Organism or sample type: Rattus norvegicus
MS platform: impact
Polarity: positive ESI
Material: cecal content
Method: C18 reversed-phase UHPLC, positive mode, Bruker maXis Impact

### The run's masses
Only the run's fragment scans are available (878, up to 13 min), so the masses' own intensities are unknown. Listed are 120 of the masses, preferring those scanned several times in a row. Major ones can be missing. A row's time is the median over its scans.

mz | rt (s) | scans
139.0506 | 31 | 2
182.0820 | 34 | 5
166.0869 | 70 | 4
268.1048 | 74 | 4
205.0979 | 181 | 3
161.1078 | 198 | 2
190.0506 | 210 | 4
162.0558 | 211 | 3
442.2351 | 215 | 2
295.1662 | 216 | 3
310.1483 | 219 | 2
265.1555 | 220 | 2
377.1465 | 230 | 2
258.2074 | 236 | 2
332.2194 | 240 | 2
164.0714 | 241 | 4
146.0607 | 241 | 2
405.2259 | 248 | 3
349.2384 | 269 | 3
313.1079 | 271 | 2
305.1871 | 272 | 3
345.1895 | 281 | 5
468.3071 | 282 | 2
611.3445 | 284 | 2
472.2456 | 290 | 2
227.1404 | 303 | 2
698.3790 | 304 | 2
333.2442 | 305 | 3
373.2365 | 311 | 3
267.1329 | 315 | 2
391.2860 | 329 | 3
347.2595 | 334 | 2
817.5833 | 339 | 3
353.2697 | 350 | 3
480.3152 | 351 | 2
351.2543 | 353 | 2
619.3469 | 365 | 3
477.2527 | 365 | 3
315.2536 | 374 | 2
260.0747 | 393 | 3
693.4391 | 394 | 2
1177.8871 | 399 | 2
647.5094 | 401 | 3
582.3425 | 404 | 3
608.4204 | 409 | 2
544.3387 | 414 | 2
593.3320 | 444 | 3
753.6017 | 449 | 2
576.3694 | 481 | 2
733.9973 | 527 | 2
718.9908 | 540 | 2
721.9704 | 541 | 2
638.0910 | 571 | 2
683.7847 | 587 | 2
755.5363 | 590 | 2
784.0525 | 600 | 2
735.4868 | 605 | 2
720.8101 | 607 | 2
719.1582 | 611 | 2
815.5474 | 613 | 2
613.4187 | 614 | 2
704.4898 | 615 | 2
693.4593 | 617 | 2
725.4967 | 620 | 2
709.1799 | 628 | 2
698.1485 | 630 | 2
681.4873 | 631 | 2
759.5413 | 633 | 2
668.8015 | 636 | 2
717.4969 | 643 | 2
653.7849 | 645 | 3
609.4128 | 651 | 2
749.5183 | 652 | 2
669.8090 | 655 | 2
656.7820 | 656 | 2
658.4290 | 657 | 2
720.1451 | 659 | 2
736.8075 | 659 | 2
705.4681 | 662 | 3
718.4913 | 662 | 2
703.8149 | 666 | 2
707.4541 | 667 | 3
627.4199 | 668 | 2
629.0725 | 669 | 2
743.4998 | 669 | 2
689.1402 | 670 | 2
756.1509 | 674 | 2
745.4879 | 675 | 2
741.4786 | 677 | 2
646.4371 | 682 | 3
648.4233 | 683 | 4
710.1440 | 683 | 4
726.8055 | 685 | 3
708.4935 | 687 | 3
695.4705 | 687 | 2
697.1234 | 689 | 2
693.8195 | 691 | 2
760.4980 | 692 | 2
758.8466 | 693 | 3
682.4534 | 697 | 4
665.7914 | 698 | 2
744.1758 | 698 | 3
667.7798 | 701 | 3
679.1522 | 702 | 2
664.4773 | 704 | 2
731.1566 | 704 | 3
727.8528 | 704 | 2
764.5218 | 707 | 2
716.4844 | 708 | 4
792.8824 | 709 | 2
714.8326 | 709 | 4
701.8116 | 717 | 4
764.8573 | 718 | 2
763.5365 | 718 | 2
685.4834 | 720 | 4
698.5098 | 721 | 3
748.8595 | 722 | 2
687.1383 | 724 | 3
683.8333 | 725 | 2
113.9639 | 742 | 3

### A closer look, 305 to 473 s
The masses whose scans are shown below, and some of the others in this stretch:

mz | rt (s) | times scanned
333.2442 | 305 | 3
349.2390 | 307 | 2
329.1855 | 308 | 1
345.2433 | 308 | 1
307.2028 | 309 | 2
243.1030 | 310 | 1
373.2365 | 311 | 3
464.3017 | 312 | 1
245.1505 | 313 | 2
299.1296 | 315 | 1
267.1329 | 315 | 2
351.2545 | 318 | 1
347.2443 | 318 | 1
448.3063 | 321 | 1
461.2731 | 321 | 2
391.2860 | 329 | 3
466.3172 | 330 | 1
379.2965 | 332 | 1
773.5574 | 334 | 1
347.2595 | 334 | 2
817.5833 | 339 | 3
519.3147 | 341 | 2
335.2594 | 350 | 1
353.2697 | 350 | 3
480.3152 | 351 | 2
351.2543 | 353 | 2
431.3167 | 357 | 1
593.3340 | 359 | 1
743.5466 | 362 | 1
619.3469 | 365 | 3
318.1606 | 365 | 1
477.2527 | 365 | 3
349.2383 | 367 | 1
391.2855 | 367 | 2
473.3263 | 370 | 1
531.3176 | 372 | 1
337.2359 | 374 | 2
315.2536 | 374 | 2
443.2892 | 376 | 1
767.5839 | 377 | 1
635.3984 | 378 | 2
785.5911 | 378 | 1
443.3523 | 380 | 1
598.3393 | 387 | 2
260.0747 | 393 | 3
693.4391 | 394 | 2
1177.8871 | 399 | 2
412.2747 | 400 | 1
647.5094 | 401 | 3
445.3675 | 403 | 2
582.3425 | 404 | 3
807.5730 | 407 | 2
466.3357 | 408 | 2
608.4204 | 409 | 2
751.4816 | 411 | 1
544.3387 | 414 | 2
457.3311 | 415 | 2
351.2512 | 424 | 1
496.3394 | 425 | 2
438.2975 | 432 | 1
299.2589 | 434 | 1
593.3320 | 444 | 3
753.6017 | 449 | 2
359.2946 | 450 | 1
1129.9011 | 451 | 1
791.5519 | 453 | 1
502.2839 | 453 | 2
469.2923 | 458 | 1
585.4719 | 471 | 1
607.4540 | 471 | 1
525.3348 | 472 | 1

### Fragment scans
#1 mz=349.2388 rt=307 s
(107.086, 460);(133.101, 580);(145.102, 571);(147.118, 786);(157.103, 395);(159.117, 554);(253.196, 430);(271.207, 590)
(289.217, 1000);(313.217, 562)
Ion formula C21H33O4+; adduct and structure open. Estimated probability 1.00.
Annotated peaks:
- 313.217 C21H29O2+ (loss of 2 H2O)
- 289.217 C19H29O2+ (loss of C2H4O2)
- 271.207 C19H27O+ (loss of C2H6O3)
- 253.196 C19H25+
- 159.117 C12H15+ (loss of C9H18O4)
- 157.103 C12H13+ (loss of C9H20O4)
- 147.118 C11H15+
- 145.102 C11H13+
- 133.101 C10H13+
- 107.086 C8H11+

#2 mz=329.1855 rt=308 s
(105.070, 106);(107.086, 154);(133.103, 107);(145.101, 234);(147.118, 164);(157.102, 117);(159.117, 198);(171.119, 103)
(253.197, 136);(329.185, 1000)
Small ions: 159.117 C12H15+, 157.102 C12H13+, 147.118 C11H15+, 145.101 C11H13+, 107.086 C8H11+, 105.070 C8H9+.

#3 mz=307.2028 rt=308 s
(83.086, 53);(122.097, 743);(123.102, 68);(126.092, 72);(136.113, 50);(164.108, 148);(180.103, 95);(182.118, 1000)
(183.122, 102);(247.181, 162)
Best ion formula, uncertain: C17H27N2O3+. Estimated probability 0.51.
Annotated peaks:
- 247.181 C15H23N2O+ (loss of C2H4O2)
- 182.118 C10H16NO2+ (loss of C7H11NO)
- 180.103 C10H14NO2+ (loss of C7H13NO)
- 164.108 C10H14NO+ (loss of C7H13NO2)
- 136.113 C9H14N+ (loss of C8H13NO3)
- 126.092 C7H12NO+ (loss of C10H15NO2)
- 122.097 C8H12N+ (loss of C9H15NO3)
- 83.086 C6H11+

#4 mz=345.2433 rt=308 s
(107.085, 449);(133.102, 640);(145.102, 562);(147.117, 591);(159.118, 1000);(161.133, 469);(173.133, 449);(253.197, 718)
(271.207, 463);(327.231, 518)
Ion formula C22H33O3+; adduct and structure open. Estimated probability 1.00.
Annotated peaks:
- 327.231 C22H31O2+ (loss of H2O)
- 271.207 C19H27O+ (loss of C3H6O2)
- 253.197 C19H25+ (loss of C3H8O3)
- 173.133 C13H17+ (loss of C9H16O3)
- 161.133 C12H17+ (loss of C10H16O3)
- 159.118 C12H15+ (loss of C10H18O3)
- 147.117 C11H15+ (loss of C11H18O3)
- 145.102 C11H13+
- 133.102 C10H13+
- 107.085 C8H11+

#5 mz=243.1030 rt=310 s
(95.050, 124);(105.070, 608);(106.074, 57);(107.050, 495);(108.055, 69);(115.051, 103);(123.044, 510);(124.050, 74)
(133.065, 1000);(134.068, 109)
C15H14O3, seen as [M+H]+. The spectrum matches Equol, Oc1ccc(C2COc3cc(O)ccc3C2)cc1 (MSI level 2). Compound class: Phenylpropanoids and polyketides / Isoflavonoids.
Annotated peaks:
- 133.065 C9H9O+ (loss of C6H6O2)
- 123.044 C7H7O2+ (loss of C8H8O)
- 107.050 C7H7O+ hydroxybenzyl
- 105.070 C8H9+ (loss of C7H6O3)
- 95.050 C6H7O+ (loss of C9H8O2)

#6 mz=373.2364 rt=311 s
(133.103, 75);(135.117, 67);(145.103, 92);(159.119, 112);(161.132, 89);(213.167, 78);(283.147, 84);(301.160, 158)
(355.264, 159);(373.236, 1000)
Ion C21H34NaO4+, likely [M+Na]+ of C21H34O4; structure open.

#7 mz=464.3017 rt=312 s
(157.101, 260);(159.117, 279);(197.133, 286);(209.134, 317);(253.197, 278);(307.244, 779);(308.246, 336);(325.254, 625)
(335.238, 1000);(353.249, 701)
Ion C26H42NO6+, likely [M+H]+ of C26H41NO6; structure open. Estimated probability 0.94. Class: Steroids and steroid derivatives.
Annotated peaks:
- 353.249 C24H33O2+
- 335.238 C24H31O+
- 325.254 C23H33O+ (loss of C3H9NO5)
- 307.244 C23H31+
- 209.134 C16H17+
- 197.133 C15H17+
- 159.117 C12H15+
- 157.101 C12H13+
Chance of each structure for C26H41NO6 [M+H]+:
- CC(=CCC(=O)NCC(=O)O)C1CCC2C3C(O)C(O)C4CC(O)CCC4(C)C3CCC12C (in silico): 0.11
- none of these: 0.89

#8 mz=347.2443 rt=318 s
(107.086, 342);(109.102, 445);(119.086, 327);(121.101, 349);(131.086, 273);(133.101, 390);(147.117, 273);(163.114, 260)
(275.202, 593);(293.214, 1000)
Ion C18H35O6+, likely [M+H]+ of C18H34O6; structure open. Estimated probability 0.89.
Annotated peaks:
- 293.214 C18H29O3+ (loss of 3 H2O)
- 275.202 C18H27O2+
- 147.117 C11H15+
- 133.101 C10H13+
- 131.086 C10H11+
- 121.101 C9H13+
- 119.086 C9H11+
- 109.102 C8H13+
- 107.086 C8H11+

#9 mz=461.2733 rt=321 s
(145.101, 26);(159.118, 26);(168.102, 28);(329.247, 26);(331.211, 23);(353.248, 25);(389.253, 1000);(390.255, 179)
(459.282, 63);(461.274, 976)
Ion C21H42NaO9+, likely [M+Na]+ of C21H42O9; structure open. Estimated probability 0.74.
Chance of each structure for C21H42O9 [M+Na]+:
- CC(O)COC(C)COC(C)COC(C)COC(C)COC(C)COCCC(=O)O: 0.24
- CC(O)COC(C)COC(C)COC(C)COC(C)COC(C)COC(C)C(=O)O (in silico): 0.11
- none of these: 0.65

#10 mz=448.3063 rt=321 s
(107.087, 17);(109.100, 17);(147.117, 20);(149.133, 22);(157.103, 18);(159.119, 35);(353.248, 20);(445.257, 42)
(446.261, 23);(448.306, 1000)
Best ion formula, uncertain: C26H42NO5+.

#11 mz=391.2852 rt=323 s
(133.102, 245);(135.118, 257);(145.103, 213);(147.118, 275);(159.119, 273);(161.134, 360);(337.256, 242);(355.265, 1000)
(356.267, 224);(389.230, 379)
Ion C24H39O4+, likely [M+H]+ of C24H38O4; structure open. Estimated probability 0.78. Class: Steroids and steroid derivatives.
Annotated peaks:
- 355.265 C24H35O2+ (loss of 2 H2O)
- 147.118 C11H15+
- 135.118 C10H15+
- 133.102 C10H13+
Chance of each structure:
- CC(CCC(=O)O)C1CCC2C3CC(=O)C4CC(O)CCC4(C)C3CCC12C as [M+H]+: 0.16
- 3beta,7beta-Dihydroxychol-5-en-24-oic Acid, CC(CCC(=O)O)C1CCC2C3C(O)C=C4CC(O)CCC4(C)C3CCC12C as [M+H]+: 0.06
- Muricholic acid, CC(CCC(=O)O)C1CCC2C3C(O)C(O)C4CC(O)CCC4(C)C3CCC12C as [M+H-H2O]+: 0.04
- 12alpha-hydroxy-3-oxo-5beta-cholan-24-oate, CC(CCC(=O)O)C1CCC2C3CCC4CC(=O)CCC4(C)C3CC(O)C12C as [M+H]+: 0.04
- none of these: 0.70

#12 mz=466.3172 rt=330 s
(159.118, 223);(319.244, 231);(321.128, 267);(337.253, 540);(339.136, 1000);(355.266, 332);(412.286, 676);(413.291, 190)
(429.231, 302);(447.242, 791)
Ion formula C26H44NO6+; adduct and structure open.

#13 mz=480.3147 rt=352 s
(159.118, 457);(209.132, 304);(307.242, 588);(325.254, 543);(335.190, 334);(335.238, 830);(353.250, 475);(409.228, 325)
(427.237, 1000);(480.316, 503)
Best ion formula, uncertain: C27H46NO4S+. A better scan would help confirm this. Estimated probability 0.61.
Annotated peaks:
- 480.316 precursor
- 409.228 C22H35NO4S+•
- 335.238 C24H31O+
- 325.254 C23H33O+
- 209.132 C16H17+
- 159.118 C12H15+
Chance of each structure for C27H45NO4S [M+H]+:
- CSCCNC(=O)CCC(C)C1CCC2C3C(=O)CC4CC(O)CCC4(C)C3CC(O)C12C: 0.39
- none of these: 0.61

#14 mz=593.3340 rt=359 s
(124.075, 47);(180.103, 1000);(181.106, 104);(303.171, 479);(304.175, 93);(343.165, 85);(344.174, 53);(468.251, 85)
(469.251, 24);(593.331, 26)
Tentatively Urobilinogen, CCC1=C(C)C(Cc2[nH]c(Cc3[nH]c(CC4NC(=O)C(C)=C4CC)c(C)c3CCC(=O)O)c(CCC(=O)O)c2C)NC1=O (C33H44N4O6, [M+H]+). Estimated probability 0.65. Class: Tetrapyrroles and derivatives.
Annotated peaks:
- 593.331 precursor
- 468.251 C26H34N3O5+ (loss of C7H11NO)
- 343.165 C19H23N2O4+
- 303.171 C17H23N2O3+
- 180.103 C10H14NO2+
- 124.075 C7H10NO+
Chance of each structure for C33H44N4O6 [M+H]+:
- Urobilinogen, CCC1=C(C)C(Cc2[nH]c(Cc3[nH]c(CC4NC(=O)C(C)=C4CC)c(C)c3CCC(=O)O)c(CCC(=O)O)c2C)NC1=O: 0.65
- CCC1=C(C)C(Cc2[nH]c(Cc3[nH]c(CC4NC(=O)C(CC)=C4C)c(C)c3CCC(=O)O)c(CCC(=O)O)c2C)NC1=O: 0.06
- none of these: 0.29

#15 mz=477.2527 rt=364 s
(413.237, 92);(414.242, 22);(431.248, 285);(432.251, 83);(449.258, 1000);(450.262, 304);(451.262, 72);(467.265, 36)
Neutral losses: CO to 449.258, CH2O2 to 431.248.

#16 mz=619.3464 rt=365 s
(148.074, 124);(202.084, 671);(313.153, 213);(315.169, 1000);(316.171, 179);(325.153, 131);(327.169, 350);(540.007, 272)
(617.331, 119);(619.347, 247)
[M+Na]+ of C33H48N4O6, probably Stercobilinogen, CCC1C(=O)NC(Cc2[nH]c(Cc3[nH]c(CC4NC(=O)C(C)C4CC)c(C)c3CCC(=O)O)c(CCC(=O)O)c2C)C1C. Estimated probability 0.71.
Annotated peaks:
- 619.347 precursor
- 202.084 C10H13NNaO2+
- 148.074 C7H11NNaO+
Chance of each structure for C33H48N4O6 [M+Na]+:
- Stercobilinogen, CCC1C(=O)NC(Cc2[nH]c(Cc3[nH]c(CC4NC(=O)C(C)C4CC)c(C)c3CCC(=O)O)c(CCC(=O)O)c2C)C1C: 0.71
- none of these: 0.29

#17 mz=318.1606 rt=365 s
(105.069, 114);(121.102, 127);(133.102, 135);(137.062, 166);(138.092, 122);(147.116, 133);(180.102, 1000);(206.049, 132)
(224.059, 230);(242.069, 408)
Small ions: 133.102 C10H13+, 121.102 C9H13+, 105.069 C8H9+.

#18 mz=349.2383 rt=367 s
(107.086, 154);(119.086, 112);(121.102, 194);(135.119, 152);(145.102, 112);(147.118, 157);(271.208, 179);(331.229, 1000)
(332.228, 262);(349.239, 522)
Ion formula C21H33O4+; adduct and structure open. A better scan would help confirm this. Estimated probability 0.98.
Annotated peaks:
- 349.239 precursor
- 331.229 C21H31O3+ (loss of H2O)
- 271.208 C19H27O+ (loss of C2H6O3)
- 147.118 C11H15+
- 145.102 C11H13+
- 121.102 C9H13+
- 119.086 C9H11+
- 107.086 C8H11+
Chance of each structure for C21H32O4 [M+H]+:
- CC(=O)C1(O)CCC2C3CCC4CC(O)CCC4(C)C3C(=O)CC21C: 0.42
- none of these: 0.58

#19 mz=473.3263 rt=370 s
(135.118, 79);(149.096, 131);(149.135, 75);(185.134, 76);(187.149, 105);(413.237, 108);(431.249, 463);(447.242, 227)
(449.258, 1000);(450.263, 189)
Best ion formula, uncertain: C29H45O5+. A better scan would help confirm this. Much of the strong signal is not assigned to this ion.

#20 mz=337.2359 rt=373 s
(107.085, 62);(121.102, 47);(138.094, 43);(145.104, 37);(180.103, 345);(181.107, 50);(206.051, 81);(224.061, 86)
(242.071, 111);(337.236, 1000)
Best ion formula, uncertain: C18H34NaO4+. A better scan would help confirm this.

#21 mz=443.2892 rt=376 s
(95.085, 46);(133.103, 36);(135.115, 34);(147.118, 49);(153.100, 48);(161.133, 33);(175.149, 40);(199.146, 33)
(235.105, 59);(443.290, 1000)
Small ions: 161.133 C12H17+, 147.118 C11H15+.

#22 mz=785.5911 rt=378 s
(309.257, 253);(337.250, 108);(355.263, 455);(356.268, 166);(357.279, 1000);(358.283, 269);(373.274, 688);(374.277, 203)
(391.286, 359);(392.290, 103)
Best ion formula, uncertain: C48H81O8+. Estimated probability 0.58.
Annotated peaks:
- 391.286 C24H39O4+
- 373.274 C24H37O3+
- 357.279 C24H37O2+
- 355.263 C24H35O2+
- 309.257 C23H33+

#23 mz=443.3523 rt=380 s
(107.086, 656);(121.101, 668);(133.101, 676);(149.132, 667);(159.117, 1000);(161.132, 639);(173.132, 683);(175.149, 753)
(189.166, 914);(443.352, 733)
Ion C29H47O3+, likely [M+H]+ of C29H46O3; structure open. Estimated probability 0.76. Class: Prenol lipids.
Annotated peaks:
- 443.352 precursor
- 175.149 C13H19+
- 173.132 C13H17+
- 159.117 C12H15+
- 149.132 C11H17+
- 133.101 C10H13+
- 121.101 C9H13+
- 107.086 C8H11+

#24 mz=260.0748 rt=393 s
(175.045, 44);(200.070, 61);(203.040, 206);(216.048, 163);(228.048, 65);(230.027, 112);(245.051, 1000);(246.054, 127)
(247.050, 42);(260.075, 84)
Ion C14H14NO2S+, likely [M+H]+ of C14H13NO2S; structure open. Estimated probability 0.88.
Annotated peaks:
- 260.075 precursor
- 245.051 C13H11NO2S+•
- 230.027 C12H8NO2S+ (loss of C2H6)
- 228.048 C13H10NOS+ (loss of CH4O)
- 216.048 C12H10NOS+ (loss of C2H4O)
- 203.040 C11H9NOS+•
- 200.070 C12H10NO2+ (loss of C2H4S)

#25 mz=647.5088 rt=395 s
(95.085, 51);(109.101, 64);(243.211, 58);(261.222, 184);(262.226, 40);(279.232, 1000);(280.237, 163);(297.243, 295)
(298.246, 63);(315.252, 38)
Best ion formula, uncertain: C36H71O9+. Estimated probability 0.57.
Annotated peaks:
- 297.243 C18H33O3+
- 279.232 C18H31O2+
- 261.222 C18H29O+
- 243.211 C18H27+
- 109.101 C8H13+

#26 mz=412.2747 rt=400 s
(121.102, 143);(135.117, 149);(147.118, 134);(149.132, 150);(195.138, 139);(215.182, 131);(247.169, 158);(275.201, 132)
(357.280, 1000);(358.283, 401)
Small ions: 149.132 C11H17+, 147.118 C11H15+, 135.117 C10H15+, 121.102 C9H13+.

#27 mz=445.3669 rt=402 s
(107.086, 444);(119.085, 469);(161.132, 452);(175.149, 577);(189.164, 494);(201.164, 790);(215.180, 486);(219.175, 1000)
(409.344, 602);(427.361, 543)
Ion C29H49O3+, likely [M+H]+ of C29H48O3; structure open. Estimated probability 0.72.
Annotated peaks:
- 427.361 C29H47O2+ (loss of H2O)
- 219.175 C15H23O+
- 215.180 C16H23+
- 201.164 C15H21+
- 189.164 C14H21+
- 175.149 C13H19+
- 161.132 C12H17+
- 119.085 C9H11+
- 107.086 C8H11+

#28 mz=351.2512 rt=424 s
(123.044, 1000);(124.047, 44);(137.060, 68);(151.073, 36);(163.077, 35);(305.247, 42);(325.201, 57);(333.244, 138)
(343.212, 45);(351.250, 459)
Tentative formulas, best first: C19H36NaO4+, score 0.12.

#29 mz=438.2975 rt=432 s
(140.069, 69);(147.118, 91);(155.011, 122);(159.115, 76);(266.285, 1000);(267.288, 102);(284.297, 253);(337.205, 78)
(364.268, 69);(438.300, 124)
Probably LPE O-16:1, C21H44NO6P, as [M+H]+. A better scan would help confirm this. Estimated probability 0.71.
Annotated peaks:
- 438.300 precursor
- 284.297 C18H38NO+ (loss of C3H7O5P)
- 266.285 C18H36N+ (loss of C3H9O6P)
- 155.011 C3H8O5P+
- 147.118 C11H15+

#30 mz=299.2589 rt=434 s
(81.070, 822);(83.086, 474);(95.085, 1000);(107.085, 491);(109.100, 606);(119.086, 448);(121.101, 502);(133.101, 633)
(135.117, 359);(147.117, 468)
Tentatively the lipid FA 18:1;O (C18H34O3, [M+H]+). Estimated probability 0.51.
Annotated peaks:
- 147.117 C11H15+
- 135.117 C10H15+
- 133.101 C10H13+
- 121.101 C9H13+
- 119.086 C9H11+
- 107.085 C8H11+
- 95.085 C7H11+
- 83.086 C6H11+
- 81.070 C6H9+

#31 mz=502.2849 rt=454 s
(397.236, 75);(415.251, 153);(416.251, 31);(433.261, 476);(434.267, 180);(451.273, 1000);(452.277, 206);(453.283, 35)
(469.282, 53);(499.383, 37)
Tentative formulas, best first: C25H44NO7S+, score 0.35.

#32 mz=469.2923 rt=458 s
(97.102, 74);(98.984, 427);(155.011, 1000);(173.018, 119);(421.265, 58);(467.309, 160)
Tentatively the lipid LPG O-16:1 (C22H45O8P, [M+H]+). Estimated probability 0.69.
Annotated peaks:
- 155.011 C3H8O5P+
- 98.984 H4O4P+
- 97.102 C7H13+

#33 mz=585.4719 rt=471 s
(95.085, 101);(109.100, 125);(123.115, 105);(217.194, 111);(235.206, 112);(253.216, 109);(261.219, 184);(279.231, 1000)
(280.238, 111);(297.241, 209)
Best ion formula, uncertain: C34H65O7+.
Annotated peaks:
- 279.231 C18H31O2+
- 253.216 C16H29O2+
- 235.206 C16H27O+
- 95.085 C7H11+

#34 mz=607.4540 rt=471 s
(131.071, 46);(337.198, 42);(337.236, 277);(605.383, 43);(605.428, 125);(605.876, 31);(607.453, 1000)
Best ion formula, uncertain: C34H64NaO7+.
Annotated peaks:
- 607.453 precursor
- 337.236 C18H34NaO4+
- 337.198 C17H30NaO5+
- 131.071 C6H11O3+

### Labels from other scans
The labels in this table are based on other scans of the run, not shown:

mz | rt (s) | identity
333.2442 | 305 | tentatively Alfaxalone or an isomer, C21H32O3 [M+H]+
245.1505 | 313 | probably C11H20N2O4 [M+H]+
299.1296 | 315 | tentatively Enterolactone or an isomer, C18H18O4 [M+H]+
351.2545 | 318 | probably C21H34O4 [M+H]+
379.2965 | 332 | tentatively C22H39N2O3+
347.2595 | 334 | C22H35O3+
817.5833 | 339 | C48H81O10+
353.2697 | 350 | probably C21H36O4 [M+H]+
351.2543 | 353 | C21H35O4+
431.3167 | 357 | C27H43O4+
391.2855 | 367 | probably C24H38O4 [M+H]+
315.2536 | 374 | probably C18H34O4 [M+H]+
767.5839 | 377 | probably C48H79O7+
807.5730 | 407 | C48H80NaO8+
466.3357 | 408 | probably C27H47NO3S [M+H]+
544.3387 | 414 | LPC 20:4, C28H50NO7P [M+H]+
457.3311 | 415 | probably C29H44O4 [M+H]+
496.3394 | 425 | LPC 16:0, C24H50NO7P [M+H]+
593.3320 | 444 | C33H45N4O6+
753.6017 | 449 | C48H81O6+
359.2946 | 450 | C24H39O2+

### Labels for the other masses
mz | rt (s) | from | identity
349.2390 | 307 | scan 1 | C21H33O4+
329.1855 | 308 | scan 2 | no label
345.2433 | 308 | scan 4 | C22H33O3+
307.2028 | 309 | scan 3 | tentatively C17H27N2O3+
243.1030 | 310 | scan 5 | putatively Equol, C15H14O3 [M+H]+
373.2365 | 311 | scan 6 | probably C21H34O4 [M+Na]+
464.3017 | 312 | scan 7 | probably C26H41NO6 [M+H]+
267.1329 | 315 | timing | probably [M+Na]+ of the molecule that gives 245.1505 (C11H20N2O4)
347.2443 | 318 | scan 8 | probably C18H34O6 [M+H]+
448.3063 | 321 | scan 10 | tentatively C26H42NO5+
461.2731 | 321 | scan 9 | probably C21H42O9 [M+Na]+
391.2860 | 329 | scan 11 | probably C24H38O4 [M+H]+
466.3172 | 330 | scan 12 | probably C26H44NO6+
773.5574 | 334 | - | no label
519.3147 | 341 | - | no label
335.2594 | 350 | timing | probably [M+H-H2O]+ of the molecule that gives 353.2697 (C21H36O4)
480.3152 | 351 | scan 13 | tentatively C27H46NO4S+
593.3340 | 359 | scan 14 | tentatively Urobilinogen, C33H44N4O6 [M+H]+
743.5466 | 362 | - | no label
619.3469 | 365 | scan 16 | likely Stercobilinogen, C33H48N4O6 [M+Na]+
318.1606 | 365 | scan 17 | no label
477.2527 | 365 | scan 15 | no label
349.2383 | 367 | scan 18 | probably C21H33O4+
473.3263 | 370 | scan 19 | tentatively C29H45O5+ (the spectrum may be mixed)
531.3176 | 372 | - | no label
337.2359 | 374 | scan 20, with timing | probably [M+Na]+ of the molecule that gives 315.2536 (C18H34O4)
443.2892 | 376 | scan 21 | no label
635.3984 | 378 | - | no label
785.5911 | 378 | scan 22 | tentatively C48H81O8+
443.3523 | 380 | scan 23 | probably C29H46O3 [M+H]+
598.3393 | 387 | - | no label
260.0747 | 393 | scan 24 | probably C14H13NO2S [M+H]+
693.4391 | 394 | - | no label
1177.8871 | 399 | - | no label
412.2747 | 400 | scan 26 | no label
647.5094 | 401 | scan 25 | tentatively C36H71O9+
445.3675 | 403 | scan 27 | probably C29H48O3 [M+H]+
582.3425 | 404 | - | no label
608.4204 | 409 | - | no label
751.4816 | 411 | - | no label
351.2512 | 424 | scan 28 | no label
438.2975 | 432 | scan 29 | likely LPE O-16:1, C21H44NO6P [M+H]+
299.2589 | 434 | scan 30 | tentatively FA 18:1;O, C18H34O3 [M+H]+
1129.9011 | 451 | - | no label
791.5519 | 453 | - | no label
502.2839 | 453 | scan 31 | no label
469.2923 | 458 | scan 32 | tentatively LPG O-16:1, C22H45O8P [M+H]+
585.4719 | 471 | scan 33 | tentatively C34H65O7+
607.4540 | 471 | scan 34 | tentatively C34H64NaO7+
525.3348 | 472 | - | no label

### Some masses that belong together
- At 313 s, 2 masses probably come from one molecule, C11H20N2O4: 245.1505 [M+H]+ and 267.1329 [M+Na]+.
- At 350 s, 2 masses probably come from one molecule, C21H36O4: 353.2697 [M+H]+ and 335.2594 [M+H-H2O]+.
- At 374 s, 2 masses probably come from one molecule, C18H34O4: 315.2536 [M+H]+ and 337.2359 [M+Na]+.